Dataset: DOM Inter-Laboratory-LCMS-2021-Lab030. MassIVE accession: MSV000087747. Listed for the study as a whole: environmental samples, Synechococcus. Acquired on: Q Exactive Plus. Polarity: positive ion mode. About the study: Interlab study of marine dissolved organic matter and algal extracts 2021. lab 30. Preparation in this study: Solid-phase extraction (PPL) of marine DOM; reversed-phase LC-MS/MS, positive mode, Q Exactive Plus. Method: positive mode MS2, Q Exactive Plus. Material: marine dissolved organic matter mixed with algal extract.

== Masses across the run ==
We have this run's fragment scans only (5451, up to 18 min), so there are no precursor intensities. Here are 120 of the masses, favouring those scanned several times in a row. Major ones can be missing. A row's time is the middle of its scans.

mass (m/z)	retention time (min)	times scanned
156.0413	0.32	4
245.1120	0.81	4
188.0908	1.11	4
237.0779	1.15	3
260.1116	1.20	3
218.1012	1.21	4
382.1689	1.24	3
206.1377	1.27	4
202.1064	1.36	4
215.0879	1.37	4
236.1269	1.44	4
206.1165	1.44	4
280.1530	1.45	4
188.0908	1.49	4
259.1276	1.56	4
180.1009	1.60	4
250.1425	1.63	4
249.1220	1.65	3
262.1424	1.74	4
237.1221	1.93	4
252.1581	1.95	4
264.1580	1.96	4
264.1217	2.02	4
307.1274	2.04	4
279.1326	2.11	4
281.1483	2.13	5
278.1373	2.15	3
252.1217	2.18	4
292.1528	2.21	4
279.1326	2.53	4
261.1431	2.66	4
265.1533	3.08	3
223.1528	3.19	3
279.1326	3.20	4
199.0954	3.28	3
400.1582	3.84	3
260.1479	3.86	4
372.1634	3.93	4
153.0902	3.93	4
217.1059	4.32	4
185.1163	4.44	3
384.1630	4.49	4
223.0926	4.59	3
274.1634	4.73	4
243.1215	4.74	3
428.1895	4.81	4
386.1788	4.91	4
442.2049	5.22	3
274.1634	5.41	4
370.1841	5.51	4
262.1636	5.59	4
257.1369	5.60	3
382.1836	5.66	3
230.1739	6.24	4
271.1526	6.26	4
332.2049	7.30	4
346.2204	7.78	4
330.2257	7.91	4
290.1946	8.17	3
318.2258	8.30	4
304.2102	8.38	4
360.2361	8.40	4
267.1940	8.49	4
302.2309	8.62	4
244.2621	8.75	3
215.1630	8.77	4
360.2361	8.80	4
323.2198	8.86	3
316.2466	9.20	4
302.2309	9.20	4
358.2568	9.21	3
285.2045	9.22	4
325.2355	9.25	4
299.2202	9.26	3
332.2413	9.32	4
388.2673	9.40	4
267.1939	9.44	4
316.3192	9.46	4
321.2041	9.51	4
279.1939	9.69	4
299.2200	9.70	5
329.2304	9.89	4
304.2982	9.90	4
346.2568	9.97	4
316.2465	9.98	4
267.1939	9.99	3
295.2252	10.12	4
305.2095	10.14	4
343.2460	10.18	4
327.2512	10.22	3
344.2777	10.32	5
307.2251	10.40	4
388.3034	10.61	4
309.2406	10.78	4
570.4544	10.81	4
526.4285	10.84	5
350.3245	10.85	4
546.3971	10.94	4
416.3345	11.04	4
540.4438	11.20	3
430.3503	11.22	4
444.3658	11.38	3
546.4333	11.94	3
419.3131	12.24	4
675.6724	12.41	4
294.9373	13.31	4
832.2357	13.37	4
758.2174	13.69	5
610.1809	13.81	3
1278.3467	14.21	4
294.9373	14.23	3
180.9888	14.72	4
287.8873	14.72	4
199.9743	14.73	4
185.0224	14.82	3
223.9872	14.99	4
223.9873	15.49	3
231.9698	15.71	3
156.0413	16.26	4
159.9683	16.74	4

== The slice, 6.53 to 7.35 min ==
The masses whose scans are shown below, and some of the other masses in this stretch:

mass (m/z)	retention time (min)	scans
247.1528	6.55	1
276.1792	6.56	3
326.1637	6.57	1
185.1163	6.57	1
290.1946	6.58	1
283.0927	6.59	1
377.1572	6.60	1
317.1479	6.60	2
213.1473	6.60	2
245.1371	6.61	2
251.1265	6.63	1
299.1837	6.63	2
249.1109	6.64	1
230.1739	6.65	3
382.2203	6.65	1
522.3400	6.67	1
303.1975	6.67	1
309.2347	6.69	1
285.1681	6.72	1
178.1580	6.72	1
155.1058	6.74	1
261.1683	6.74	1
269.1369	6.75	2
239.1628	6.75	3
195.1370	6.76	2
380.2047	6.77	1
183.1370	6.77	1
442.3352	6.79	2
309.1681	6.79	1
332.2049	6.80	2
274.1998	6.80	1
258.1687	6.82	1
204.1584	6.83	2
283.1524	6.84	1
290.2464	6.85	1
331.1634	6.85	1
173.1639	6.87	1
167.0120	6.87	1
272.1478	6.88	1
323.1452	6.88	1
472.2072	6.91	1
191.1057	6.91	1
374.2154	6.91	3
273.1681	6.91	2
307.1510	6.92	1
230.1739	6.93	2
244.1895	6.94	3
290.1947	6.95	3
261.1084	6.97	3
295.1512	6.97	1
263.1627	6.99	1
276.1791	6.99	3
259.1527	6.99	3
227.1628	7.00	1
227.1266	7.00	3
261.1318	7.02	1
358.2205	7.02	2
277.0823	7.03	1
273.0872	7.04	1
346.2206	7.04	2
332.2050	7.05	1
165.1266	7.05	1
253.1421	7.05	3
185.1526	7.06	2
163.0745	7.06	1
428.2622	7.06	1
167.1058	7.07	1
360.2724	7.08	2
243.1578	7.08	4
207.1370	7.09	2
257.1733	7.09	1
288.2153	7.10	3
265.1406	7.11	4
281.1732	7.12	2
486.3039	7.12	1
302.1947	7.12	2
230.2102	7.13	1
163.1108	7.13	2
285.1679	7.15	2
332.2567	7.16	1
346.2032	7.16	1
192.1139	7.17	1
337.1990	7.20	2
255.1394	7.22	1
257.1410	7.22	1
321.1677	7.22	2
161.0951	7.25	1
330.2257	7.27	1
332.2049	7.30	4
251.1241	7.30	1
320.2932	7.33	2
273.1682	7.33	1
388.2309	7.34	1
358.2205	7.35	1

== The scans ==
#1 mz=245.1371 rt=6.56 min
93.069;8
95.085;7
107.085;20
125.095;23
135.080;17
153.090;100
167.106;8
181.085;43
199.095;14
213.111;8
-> [M+H]+ of C12H20O5; a weak lead is dimethyl 4-oxodecanedioate, COC(=O)CCCCCC(=O)CCC(=O)OC or something close to it. (p = 0.52).
Ranked candidates for C12H20O5 [M+H]+:
- 0.38 dimethyl 4-oxodecanedioate, COC(=O)CCCCCC(=O)CCC(=O)OC
- 0.04 dimethyl 5-oxodecanedioate, COC(=O)CCCCC(=O)CCCC(=O)OC
- 0.03 dimethyl 2-(3-oxobutyl)hexanedioate, COC(=O)CCCC(CCC(C)=O)C(=O)OC
- 0.55 other
Peak formulas, by exact mass:
- 93.069 C7H9+ (C5H12O5 lost)
- 95.085 C7H11+ (C5H10O5 lost)
- 107.085 C8H11+ (C4H10O5 lost)
- 125.095 C8H13O+ (C4H8O4 lost)
- 135.080 C9H11O+
- 153.090 C9H13O2+ (C3H8O3 lost)
- 167.106 C10H15O2+ (C2H6O3 lost)
- 181.085 C10H13O3+
- 199.095 C10H15O4+ (C2H6O lost)
- 213.111 C11H17O4+ (CH4O lost)

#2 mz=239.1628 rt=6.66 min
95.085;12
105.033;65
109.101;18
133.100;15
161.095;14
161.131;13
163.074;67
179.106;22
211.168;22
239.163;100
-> Ion formula C14H23O3+; adduct and structure open. (p = 1.00).
Peak formulas, by exact mass:
- 95.085 C7H11+ (C7H12O3 lost)
- 105.033 C7H5O+
- 109.101 C8H13+ (C6H10O3 lost)
- 133.100 C10H13+ (C4H10O3 lost)
- 161.095 C11H13O+
- 161.131 C12H17+ (C2H6O3 lost)
- 179.106 C11H15O2+ (C3H8O lost)
- 211.168 C13H23O2+ (CO lost)
- 239.163 precursor

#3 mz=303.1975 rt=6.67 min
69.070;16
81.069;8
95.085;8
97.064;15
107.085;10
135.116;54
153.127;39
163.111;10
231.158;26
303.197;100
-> Fragments with one fitting formula: 153.127 C10H17O+, 97.064 C6H9O+, 95.085 C7H11+, 81.069 C6H9+, 69.070 C5H9+. No confident formula. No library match.

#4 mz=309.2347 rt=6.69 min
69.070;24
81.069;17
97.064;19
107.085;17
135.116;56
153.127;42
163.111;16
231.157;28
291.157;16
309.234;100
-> Fragments with one fitting formula: 135.116 C10H15+, 107.085 C8H11+, 97.064 C6H9O+, 81.069 C6H9+, 69.070 C5H9+. No confident formula. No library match.

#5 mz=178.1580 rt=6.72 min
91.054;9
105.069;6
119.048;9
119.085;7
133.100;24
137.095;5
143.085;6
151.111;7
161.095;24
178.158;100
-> Ion C12H20N+, likely [M+H]+ of C12H19N; structure open. (p = 0.82).
Peak formulas, by exact mass:
- 91.054 C7H7+ (C5H13N lost)
- 105.069 C8H9+ (C4H11N lost)
- 119.085 C9H11+ (C3H9N lost)
- 133.100 C10H13+ (C2H7N lost)
- 178.158 precursor

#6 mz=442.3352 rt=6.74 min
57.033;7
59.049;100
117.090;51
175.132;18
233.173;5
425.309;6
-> [M+NH4]+ of C21H44O8, probably PPG (7), CC(O)COC(C)COC(C)COC(C)COC(C)COC(C)COC(C)CO. (p = 0.86).
Ranked candidates for C21H44O8 [M+NH4]+:
- 0.86 PPG (7), CC(O)COC(C)COC(C)COC(C)COC(C)COC(C)COC(C)CO
- 0.03 CC(O)COCC(C)OCC(C)OCC(C)OCC(C)OCC(C)OCC(C)O
- 0.11 other
Peak formulas, by exact mass:
- 57.033 C3H5O+
- 59.049 C3H7O+
- 117.090 C6H13O2+
- 175.132 C9H19O3+
- 233.173 C12H25O4+
- 425.309 C21H45O8+ (NH3 lost)

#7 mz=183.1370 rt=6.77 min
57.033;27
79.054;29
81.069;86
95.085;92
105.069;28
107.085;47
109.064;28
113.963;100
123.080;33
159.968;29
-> Ion C11H19O2+, likely [M+H]+ of C11H18O2; structure open. (p = 0.74).
Peak formulas, by exact mass:
- 57.033 C3H5O+ (C8H14O lost)
- 79.054 C6H7+ (C5H12O2 lost)
- 81.069 C6H9+ (C5H10O2 lost)
- 95.085 C7H11+ (C4H8O2 lost)
- 105.069 C8H9+
- 107.085 C8H11+ (C3H8O2 lost)
- 109.064 C7H9O+ (C4H10O lost)
- 123.080 C8H11O+ (C3H8O lost)

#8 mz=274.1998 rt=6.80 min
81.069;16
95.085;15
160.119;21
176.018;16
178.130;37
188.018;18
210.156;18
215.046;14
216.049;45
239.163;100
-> Ion C14H28NO4+, likely [M+NH4]+ of C14H24O4; structure open.

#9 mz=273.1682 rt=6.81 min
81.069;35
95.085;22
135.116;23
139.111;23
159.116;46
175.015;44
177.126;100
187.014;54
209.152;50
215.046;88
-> Ion C14H25O5+, likely [M+H]+ of C14H24O5; structure open. (p = 0.84).
Peak formulas, by exact mass:
- 81.069 C6H9+ (C8H16O5 lost)
- 95.085 C7H11+ (C7H14O5 lost)
- 135.116 C10H15+ (C4H10O5 lost)
- 139.111 C9H15O+ (C5H10O4 lost)
- 159.116 C12H15+
- 177.126 C12H17O+
- 209.152 C13H21O2+ (CH2O2 + H2O lost)

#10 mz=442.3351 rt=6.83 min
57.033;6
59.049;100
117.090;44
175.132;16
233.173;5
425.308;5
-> [M+NH4]+ of C21H44O8, probably PPG (7), CC(O)COC(C)COC(C)COC(C)COC(C)COC(C)COC(C)CO. (p = 0.86). Class: Organooxygen compounds.
Ranked candidates for C21H44O8 [M+NH4]+:
- 0.86 PPG (7), CC(O)COC(C)COC(C)COC(C)COC(C)COC(C)COC(C)CO
- 0.03 CC(O)COCC(C)OCC(C)OCC(C)OCC(C)OCC(C)OCC(C)O
- 0.11 other
Peak formulas, by exact mass:
- 57.033 C3H5O+
- 59.049 C3H7O+
- 117.090 C6H13O2+
- 175.132 C9H19O3+
- 233.173 C12H25O4+
- 425.308 C21H45O8+ (NH3 lost)

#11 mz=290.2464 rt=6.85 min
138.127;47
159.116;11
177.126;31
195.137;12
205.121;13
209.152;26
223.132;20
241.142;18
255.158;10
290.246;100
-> Ion formula C19H32NO+; adduct and structure open.

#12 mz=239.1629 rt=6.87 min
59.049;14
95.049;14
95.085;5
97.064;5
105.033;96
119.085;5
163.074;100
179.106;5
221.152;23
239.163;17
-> Ion C14H23O3+, likely [M+H]+ of C14H22O3; structure open. (p = 0.82).
Peak formulas, by exact mass:
- 59.049 C3H7O+ (C11H16O2 lost)
- 95.049 C6H7O+ (C8H16O2 lost)
- 95.085 C7H11+ (C7H12O3 lost)
- 97.064 C6H9O+ (C8H14O2 lost)
- 105.033 C7H5O+
- 119.085 C9H11+ (C5H12O3 lost)
- 179.106 C11H15O2+ (C3H8O lost)
- 221.152 C14H21O2+ (H2O lost)
- 239.163 precursor

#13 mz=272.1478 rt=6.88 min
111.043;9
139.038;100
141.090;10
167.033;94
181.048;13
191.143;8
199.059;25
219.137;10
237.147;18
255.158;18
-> Ion C13H22NO5+, likely [M+NH4]+ of C13H18O5; structure open. Much of the strong signal is not assigned to this ion.

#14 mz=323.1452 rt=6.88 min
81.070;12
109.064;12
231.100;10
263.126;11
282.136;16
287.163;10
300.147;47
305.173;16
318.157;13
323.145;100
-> Ion formula C15H24NaO6+; adduct and structure open. Another ion of the same compound would help confirm this. (p = 0.92).
Peak formulas, by exact mass:
- 81.070 C6H9+
- 109.064 C7H9O+
- 231.100 C14H15O3+
- 263.126 C15H19O4+
- 323.145 precursor

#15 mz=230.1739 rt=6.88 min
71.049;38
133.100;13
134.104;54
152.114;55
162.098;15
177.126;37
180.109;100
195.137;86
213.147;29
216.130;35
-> Ion C12H24NO3+, likely [M+NH4]+ of C12H20O3; structure open.

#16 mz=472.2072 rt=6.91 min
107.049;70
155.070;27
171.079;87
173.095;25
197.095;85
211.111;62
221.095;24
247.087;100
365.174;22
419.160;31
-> Ion formula probably C23H35ClNO7+. (p = 0.65).
Peak formulas, by exact mass:
- 107.049 C7H7O+
- 155.070 C8H11O3+
- 171.079 C12H11O+
- 173.095 C12H13O+
- 197.095 C14H13O+
- 211.111 C15H15O+
- 221.095 C16H13O+
- 247.087 C15H16ClO+
- 365.174 C20H28ClNO3+•
- 419.160 C23H28ClO5+ (2 H2O + NH3 lost)

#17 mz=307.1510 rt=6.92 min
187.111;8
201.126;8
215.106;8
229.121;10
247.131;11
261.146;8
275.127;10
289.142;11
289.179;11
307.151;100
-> Ion formula C17H23O5+; adduct and structure open. (p = 1.00).
Ranked candidates for C17H22O5 [M+H]+:
- 0.12 Tenulin, CC1CC2OC(=O)C3(C)C2C(OC3(C)O)C2(C)C(=O)C=CC12
- 0.88 other
Peak formulas, by exact mass:
- 187.111 C13H15O+ (C4H8O4 lost)
- 201.126 C14H17O+ (C3H6O4 lost)
- 215.106 C14H15O2+ (C3H8O3 lost)
- 229.121 C15H17O2+ (C2H6O3 lost)
- 247.131 C15H19O3+ (C2H4O2 lost)
- 261.146 C16H21O3+ (CH2O2 lost)
- 275.127 C16H19O4+ (CH4O lost)
- 289.142 C17H21O4+ (H2O lost)
- 307.151 precursor

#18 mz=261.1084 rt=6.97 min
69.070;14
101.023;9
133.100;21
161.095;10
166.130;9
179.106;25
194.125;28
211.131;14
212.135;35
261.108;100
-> Ion C13H18NaO4+, likely [M+Na]+ of C13H18O4; structure open. (p = 0.87).
Peak formulas, by exact mass:
- 69.070 C5H9+ (C8H9NaO4 lost)
- 101.023 C4H5O3+ (C9H13NaO lost)
- 133.100 C10H13+ (C3H5NaO4 lost)
- 161.095 C11H13O+ (C2H5NaO3 lost)
- 179.106 C11H15O2+ (C2H3NaO2 lost)
- 261.108 precursor

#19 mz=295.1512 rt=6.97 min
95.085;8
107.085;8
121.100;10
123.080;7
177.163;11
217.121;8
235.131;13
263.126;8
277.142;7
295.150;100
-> Elutes with scan 9, and together they fit one molecule, C14H24O5, as [M+H]+ there and [M+Na]+ here. So this ion is probably C14H24NaO5+.
Peak formulas, by exact mass:
- 95.085 C7H11+
- 107.085 C8H11+ (C6H13NaO5 lost)
- 123.080 C8H11O+ (C6H13NaO4 lost)
- 177.163 C13H21+ (CH3NaO5 lost)
- 217.121 C14H17O2+
- 235.131 C14H19O3+
- 295.150 precursor

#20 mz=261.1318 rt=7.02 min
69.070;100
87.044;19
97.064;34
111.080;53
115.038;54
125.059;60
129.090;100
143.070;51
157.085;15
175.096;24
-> Ion C12H21O6+, likely [M+H]+ of C12H20O6; structure open. (p = 0.84).
Peak formulas, by exact mass:
- 69.070 C5H9+ (C7H12O6 lost)
- 87.044 C4H7O2+ (C8H14O4 lost)
- 97.064 C6H9O+ (C6H12O5 lost)
- 111.080 C7H11O+ (C5H10O5 lost)
- 115.038 C5H7O3+ (C7H14O3 lost)
- 125.059 C7H9O2+ (C5H12O4 lost)
- 129.090 C7H13O2+ (C5H8O4 lost)
- 143.070 C7H11O3+ (C5H10O3 lost)
- 157.085 C8H13O3+ (C4H8O3 lost)
- 175.096 C8H15O4+ (C4H6O2 lost)

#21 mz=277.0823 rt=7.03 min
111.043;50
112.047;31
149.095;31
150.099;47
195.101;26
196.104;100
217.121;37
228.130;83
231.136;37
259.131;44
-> Elutes with scan 18, and together they fit one molecule, C13H18O4, as [M+Na]+ there and [M+K]+ here. The ion is then C13H18KO4+.

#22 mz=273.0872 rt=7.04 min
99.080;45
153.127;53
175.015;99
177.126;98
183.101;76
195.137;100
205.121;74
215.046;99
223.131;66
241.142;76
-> Ion formula probably C14H18KO3+. Another ion of the same compound would help confirm this. (p = 0.52).
Peak formulas, by exact mass:
- 99.080 C6H11O+ (C8H7KO2 lost)
- 153.127 C10H17O+ (C4HKO2 lost)
- 175.015 C8H8KO2+ (C6H10O lost)
- 177.126 C12H17O+ (C2HKO2 lost)
- 183.101 C10H15O3+ (C4H3K lost)
- 205.121 C13H17O2+ (CHKO lost)
- 215.046 C11H12KO2+ (C3H6O lost)

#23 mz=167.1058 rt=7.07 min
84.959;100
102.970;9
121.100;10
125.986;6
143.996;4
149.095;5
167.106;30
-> Ion formula probably C10H15O2+. Much of the strong signal is not assigned to this ion.

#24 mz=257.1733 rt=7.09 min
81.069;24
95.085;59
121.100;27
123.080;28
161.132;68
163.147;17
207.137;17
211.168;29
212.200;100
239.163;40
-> Ion C14H25O4+, likely [M+H]+ of C14H24O4; structure open. (p = 0.93).
Peak formulas, by exact mass:
- 81.069 C6H9+ (C8H16O4 lost)
- 95.085 C7H11+ (C7H14O4 lost)
- 123.080 C8H11O+ (C6H14O3 lost)
- 161.132 C12H17+
- 163.147 C12H19+ (C2H6O4 lost)
- 207.137 C13H19O2+
- 211.168 C13H23O2+ (CH2O2 lost)
- 239.163 C14H23O3+ (H2O lost)

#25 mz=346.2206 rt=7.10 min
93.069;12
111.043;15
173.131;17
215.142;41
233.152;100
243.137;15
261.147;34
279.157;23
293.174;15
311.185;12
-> Ion C17H32NO6+, likely [M+NH4]+ of C17H28O6; structure open. (p = 0.99).
Peak formulas, by exact mass:
- 93.069 C7H9+
- 111.043 C6H7O2+
- 173.131 C13H17+
- 215.142 C15H19O+
- 233.152 C15H21O2+
- 243.137 C16H19O2+
- 261.147 C16H21O3+
- 279.157 C16H23O4+
- 293.174 C17H25O4+ (2 H2O + NH3 lost)

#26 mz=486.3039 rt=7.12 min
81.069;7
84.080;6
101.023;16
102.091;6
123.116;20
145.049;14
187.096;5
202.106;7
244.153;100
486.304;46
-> Ion formula probably C25H44NO8+. (p = 0.73).
Ranked candidates for C25H43NO8 [M+H]+:
- 0.11 CC(C)OC(=O)CCC(=O)OCCN1C(C)(C)CC(OC(=O)CCC(=O)OC(C)C)CC1(C)C (in silico)
- 0.89 other
Peak formulas, by exact mass:
- 81.069 C6H9+
- 84.080 C5H10N+
- 101.023 C4H5O3+
- 102.091 C5H12NO+
- 123.116 C9H15+
- 145.049 C6H9O4+
- 187.096 C9H15O4+
- 202.106 C9H16NO4+
- 244.153 C12H22NO4+
- 486.304 precursor

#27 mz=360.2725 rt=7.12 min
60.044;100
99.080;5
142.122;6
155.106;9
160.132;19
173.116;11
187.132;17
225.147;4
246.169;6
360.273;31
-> Ion C19H38NO5+, likely [M+H]+ of C19H37NO5; structure open. (p = 0.85).
Peak formulas, by exact mass:
- 60.044 C2H6NO+
- 99.080 C6H11O+
- 142.122 C8H16NO+
- 155.106 C9H15O2+
- 160.132 C8H18NO2+
- 173.116 C9H17O3+ (C10H21NO2 lost)
- 187.132 C10H19O3+ (C9H19NO2 lost)
- 246.169 C12H24NO4+ (C7H14O lost)
- 360.273 precursor

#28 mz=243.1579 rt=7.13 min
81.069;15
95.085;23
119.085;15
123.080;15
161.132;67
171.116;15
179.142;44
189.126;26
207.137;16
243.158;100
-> Ion formula C13H23O4+; adduct and structure open. (p = 1.00). Class: Fatty Acyls.
Peak formulas, by exact mass:
- 81.069 C6H9+ (C7H14O4 lost)
- 95.085 C7H11+ (C6H12O4 lost)
- 119.085 C9H11+
- 123.080 C8H11O+ (C5H12O3 lost)
- 161.132 C12H17+
- 171.116 C13H15+
- 179.142 C12H19O+ (CH2O2 + H2O lost)
- 189.126 C13H17O+ (3 H2O lost)
- 207.137 C13H19O2+ (2 H2O lost)
- 243.158 precursor

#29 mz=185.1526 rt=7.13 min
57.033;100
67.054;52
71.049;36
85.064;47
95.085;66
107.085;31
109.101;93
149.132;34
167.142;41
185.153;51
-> Ion C11H21O2+, likely [M+H]+ of C11H20O2; structure open. (p = 0.91).
Peak formulas, by exact mass:
- 57.033 C3H5O+ (C8H16O lost)
- 67.054 C5H7+ (C6H14O2 lost)
- 71.049 C4H7O+ (C7H14O lost)
- 85.064 C5H9O+ (C6H12O lost)
- 95.085 C7H11+ (C4H10O2 lost)
- 107.085 C8H11+
- 109.101 C8H13+ (C3H8O2 lost)
- 149.132 C11H17+ (2 H2O lost)
- 167.142 C11H19O+ (H2O lost)
- 185.153 precursor

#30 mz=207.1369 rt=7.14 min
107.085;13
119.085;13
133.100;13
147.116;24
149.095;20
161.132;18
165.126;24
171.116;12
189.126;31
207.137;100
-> Ion formula C13H19O2+; adduct and structure open. (p = 1.00).
Peak formulas, by exact mass:
- 107.085 C8H11+ (C5H8O2 lost)
- 119.085 C9H11+ (C4H8O2 lost)
- 133.100 C10H13+ (C3H6O2 lost)
- 147.116 C11H15+ (C2H4O2 lost)
- 149.095 C10H13O+ (C3H6O lost)
- 161.132 C12H17+ (CH2O2 lost)
- 165.126 C11H17O+ (C2H2O lost)
- 171.116 C13H15+ (2 H2O lost)
- 189.126 C13H17O+ (H2O lost)
- 207.137 precursor

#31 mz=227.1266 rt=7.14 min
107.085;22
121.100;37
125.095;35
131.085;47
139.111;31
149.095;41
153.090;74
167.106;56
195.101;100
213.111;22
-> Ion formula C12H19O4+; adduct and structure open. (p = 1.00).
Peak formulas, by exact mass:
- 107.085 C8H11+ (C4H8O4 lost)
- 125.095 C8H13O+ (C4H6O3 lost)
- 131.085 C10H11+
- 139.111 C9H15O+ (C3H4O3 lost)
- 149.095 C10H13O+ (C2H6O3 lost)
- 153.090 C9H13O2+ (C3H6O2 lost)
- 167.106 C10H15O2+ (C2H4O2 lost)
- 195.101 C11H15O3+ (CH4O lost)
- 213.111 C11H17O4+ (CH2 lost)

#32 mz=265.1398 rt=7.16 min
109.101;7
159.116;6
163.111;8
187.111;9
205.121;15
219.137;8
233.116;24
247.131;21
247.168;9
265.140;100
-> Ion C13H22NaO4+, likely [M+Na]+ of C13H22O4; structure open. Another ion of the same compound would help confirm this. (p = 0.84).
Peak formulas, by exact mass:
- 109.101 C8H13+ (C5H9NaO4 lost)
- 159.116 C12H15+
- 163.111 C11H15O+
- 187.111 C13H15O+
- 205.121 C13H17O2+
- 265.140 precursor

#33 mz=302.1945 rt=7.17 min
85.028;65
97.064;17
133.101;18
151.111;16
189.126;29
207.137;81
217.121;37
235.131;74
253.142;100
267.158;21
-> [M+H]+ of CAR 8:1;O, C15H27NO5 (rule-based lipid annotation). The places of the oxygens and of any double bond are not determined.
Peak formulas, by exact mass:
- 85.028 C4H5O2+
- 97.064 C6H9O+
- 133.101 C10H13+
- 151.111 C10H15O+ (C5H13NO4 lost)
- 189.126 C13H17O+
- 207.137 C13H19O2+
- 217.121 C14H17O2+
- 235.131 C14H19O3+
- 253.142 C14H21O4+
- 267.158 C15H23O4+ (H2O + NH3 lost)

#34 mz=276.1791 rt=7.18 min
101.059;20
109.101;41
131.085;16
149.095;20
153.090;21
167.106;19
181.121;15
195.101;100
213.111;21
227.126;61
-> Ion formula C13H26NO5+; adduct and structure open. (p = 1.00).
Peak formulas, by exact mass:
- 101.059 C5H9O2+ (C8H17NO3 lost)
- 109.101 C8H13+ (C5H13NO5 lost)
- 131.085 C10H11+
- 149.095 C10H13O+
- 167.106 C10H15O2+
- 181.121 C11H17O2+
- 195.101 C11H15O3+
- 213.111 C11H17O4+
- 227.126 C12H19O4+

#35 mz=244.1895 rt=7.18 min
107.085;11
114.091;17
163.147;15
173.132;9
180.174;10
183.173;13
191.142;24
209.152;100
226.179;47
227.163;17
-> Ion formula C13H26NO3+; adduct and structure open. (p = 1.00).
Peak formulas, by exact mass:
- 107.085 C8H11+
- 163.147 C12H19+
- 173.132 C13H17+
- 180.174 C12H22N+ (CH2O2 + H2O lost)
- 183.173 C12H23O+ (CH3NO2 lost)
- 191.142 C13H19O+ (2 H2O + NH3 lost)
- 209.152 C13H21O2+ (H2O + NH3 lost)
- 226.179 C13H24NO2+ (H2O lost)
- 227.163 C13H23O3+ (NH3 lost)

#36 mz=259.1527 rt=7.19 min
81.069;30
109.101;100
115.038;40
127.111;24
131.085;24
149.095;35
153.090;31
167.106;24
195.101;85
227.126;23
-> Ion C13H23O5+, likely [M+H]+ of C13H22O5; structure open. (p = 0.96).
Peak formulas, by exact mass:
- 81.069 C6H9+ (C7H14O5 lost)
- 109.101 C8H13+ (C5H10O5 lost)
- 115.038 C5H7O3+ (C8H16O2 lost)
- 127.111 C8H15O+ (C5H8O4 lost)
- 131.085 C10H11+
- 149.095 C10H13O+
- 153.090 C9H13O2+ (C4H10O3 lost)
- 167.106 C10H15O2+ (C3H8O3 lost)
- 195.101 C11H15O3+
- 227.126 C12H19O4+ (CH4O lost)

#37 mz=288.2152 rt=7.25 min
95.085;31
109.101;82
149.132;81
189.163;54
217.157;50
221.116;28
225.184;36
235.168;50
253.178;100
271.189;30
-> Ion formula C15H30NO4+; adduct and structure open. (p = 1.00).
Peak formulas, by exact mass:
- 95.085 C7H11+ (C8H19NO4 lost)
- 109.101 C8H13+ (C7H17NO4 lost)
- 149.132 C11H17+
- 189.163 C14H21+
- 217.157 C15H21O+
- 225.184 C14H25O2+ (CH5NO2 lost)
- 235.168 C15H23O2+ (2 H2O + NH3 lost)
- 253.178 C15H25O3+ (H2O + NH3 lost)
- 271.189 C15H27O4+ (NH3 lost)

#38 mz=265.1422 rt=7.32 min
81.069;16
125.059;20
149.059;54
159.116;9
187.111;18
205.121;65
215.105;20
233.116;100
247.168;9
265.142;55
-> Ion formula C15H21O4+; adduct and structure open. (p = 1.00).
Peak formulas, by exact mass:
- 81.069 C6H9+ (C9H12O4 lost)
- 125.059 C7H9O2+ (C8H12O2 lost)
- 149.059 C9H9O2+ (C6H12O2 lost)
- 159.116 C12H15+ (C3H6O4 lost)
- 187.111 C13H15O+ (C2H6O3 lost)
- 205.121 C13H17O2+ (C2H4O2 lost)
- 215.105 C14H15O2+
- 233.116 C14H17O3+ (CH4O lost)
- 265.142 precursor

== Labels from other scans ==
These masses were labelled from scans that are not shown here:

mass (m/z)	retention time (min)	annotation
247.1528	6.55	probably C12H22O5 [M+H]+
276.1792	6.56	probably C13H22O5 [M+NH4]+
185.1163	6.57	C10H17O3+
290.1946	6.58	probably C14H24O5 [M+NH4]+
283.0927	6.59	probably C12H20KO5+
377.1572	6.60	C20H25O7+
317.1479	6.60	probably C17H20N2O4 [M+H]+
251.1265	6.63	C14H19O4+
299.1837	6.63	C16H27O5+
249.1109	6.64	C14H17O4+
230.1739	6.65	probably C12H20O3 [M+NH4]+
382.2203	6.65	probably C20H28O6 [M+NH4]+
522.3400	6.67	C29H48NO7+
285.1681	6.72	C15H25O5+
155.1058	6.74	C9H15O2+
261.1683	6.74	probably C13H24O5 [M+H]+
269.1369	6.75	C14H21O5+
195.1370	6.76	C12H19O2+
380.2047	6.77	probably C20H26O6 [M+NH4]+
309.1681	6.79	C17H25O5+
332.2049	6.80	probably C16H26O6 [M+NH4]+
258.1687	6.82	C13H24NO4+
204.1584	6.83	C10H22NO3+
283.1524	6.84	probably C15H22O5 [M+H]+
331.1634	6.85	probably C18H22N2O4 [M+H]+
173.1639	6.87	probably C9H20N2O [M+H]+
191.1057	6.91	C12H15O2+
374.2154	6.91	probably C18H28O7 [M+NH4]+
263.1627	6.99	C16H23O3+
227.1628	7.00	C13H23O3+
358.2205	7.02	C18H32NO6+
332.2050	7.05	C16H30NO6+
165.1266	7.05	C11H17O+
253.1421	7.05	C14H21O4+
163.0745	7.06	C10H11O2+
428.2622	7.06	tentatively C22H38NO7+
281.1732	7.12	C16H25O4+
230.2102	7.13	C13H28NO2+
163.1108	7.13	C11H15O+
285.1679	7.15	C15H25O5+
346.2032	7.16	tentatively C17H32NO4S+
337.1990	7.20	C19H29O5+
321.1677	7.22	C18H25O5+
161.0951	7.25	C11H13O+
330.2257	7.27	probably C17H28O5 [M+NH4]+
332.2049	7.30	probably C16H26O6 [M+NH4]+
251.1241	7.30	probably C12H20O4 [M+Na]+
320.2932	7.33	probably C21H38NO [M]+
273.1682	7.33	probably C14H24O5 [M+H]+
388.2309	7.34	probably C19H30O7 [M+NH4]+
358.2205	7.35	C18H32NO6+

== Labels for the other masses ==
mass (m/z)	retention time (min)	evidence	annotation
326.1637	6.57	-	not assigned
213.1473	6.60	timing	probably [M+H]+ of the molecule that gives 230.1739 (C12H20O3)
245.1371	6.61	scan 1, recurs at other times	tentatively dimethyl 4-oxodecanedioate or an isomer, C12H20O5 [M+H]+ (perhaps background, or a peak's tail)
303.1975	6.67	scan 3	not assigned
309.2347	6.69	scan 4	not assigned
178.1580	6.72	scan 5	probably C12H19N [M+H]+
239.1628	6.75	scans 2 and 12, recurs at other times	probably C14H22O3 [M+H]+ (perhaps background, or a peak's tail)
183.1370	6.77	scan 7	probably C11H18O2 [M+H]+
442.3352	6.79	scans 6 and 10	likely PPG (7), C21H44O8 [M+NH4]+, usually a lab contaminant
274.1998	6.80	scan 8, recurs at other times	probably C14H24O4 [M+NH4]+ (perhaps background, or a peak's tail)
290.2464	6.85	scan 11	probably C19H32NO+
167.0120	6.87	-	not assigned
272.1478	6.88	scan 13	probably C13H18O5 [M+NH4]+ (the spectrum may be mixed)
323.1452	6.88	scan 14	probably C15H24NaO6+
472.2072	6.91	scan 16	tentatively C23H35ClNO7+
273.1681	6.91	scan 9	probably C14H24O5 [M+H]+
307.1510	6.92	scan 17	C17H23O5+
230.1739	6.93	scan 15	probably C12H20O3 [M+NH4]+
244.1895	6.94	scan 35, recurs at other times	C13H26NO3+ (perhaps background, or a peak's tail)
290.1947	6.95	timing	probably [M+NH4]+ of the molecule that gives 273.1681 (C14H24O5)
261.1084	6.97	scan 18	probably C13H18O4 [M+Na]+
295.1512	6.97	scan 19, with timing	probably [M+Na]+ of the molecule that gives 273.1681 (C14H24O5)
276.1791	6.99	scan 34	C13H26NO5+
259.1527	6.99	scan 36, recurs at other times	probably C13H22O5 [M+H]+ (perhaps background, or a peak's tail)
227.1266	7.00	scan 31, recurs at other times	C12H19O4+ (perhaps background, or a peak's tail)
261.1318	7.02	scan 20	probably C12H20O6 [M+H]+
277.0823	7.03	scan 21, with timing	probably [M+K]+ of the molecule that gives 261.1084 (C13H18O4)
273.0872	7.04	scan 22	tentatively C14H18KO3+
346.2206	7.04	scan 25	probably C17H28O6 [M+NH4]+
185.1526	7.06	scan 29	probably C11H20O2 [M+H]+
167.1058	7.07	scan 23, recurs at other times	tentatively C10H15O2+ (the spectrum may be mixed) (perhaps background, or a peak's tail)
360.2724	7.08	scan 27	probably C19H37NO5 [M+H]+
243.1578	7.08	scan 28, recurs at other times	C13H23O4+ (perhaps background, or a peak's tail)
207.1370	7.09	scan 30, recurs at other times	C13H19O2+ (perhaps background, or a peak's tail)
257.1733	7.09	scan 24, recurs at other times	probably C14H24O4 [M+H]+ (perhaps background, or a peak's tail)
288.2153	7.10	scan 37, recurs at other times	C15H30NO4+ (perhaps background, or a peak's tail)
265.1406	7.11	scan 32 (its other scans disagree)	probably C13H22O4 [M+Na]+
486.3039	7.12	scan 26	tentatively C25H44NO8+
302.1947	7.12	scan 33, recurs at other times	CAR 8:1;O, C15H27NO5 [M+H]+ (perhaps background, or a peak's tail)
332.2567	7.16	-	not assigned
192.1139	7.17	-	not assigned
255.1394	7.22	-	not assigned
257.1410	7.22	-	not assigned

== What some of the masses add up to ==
- At 6.65 min, 2 masses probably come from one molecule, C12H20O3: 230.1739 [M+NH4]+ and 213.1473 [M+H]+.
- At 6.91 min, 3 masses probably come from one molecule, C14H24O5: 273.1681 [M+H]+, 295.1512 [M+Na]+ and 290.1947 [M+NH4]+.
- At 6.97 min, 2 masses probably come from one molecule, C13H18O4: 261.1084 [M+Na]+ and 277.0823 [M+K]+.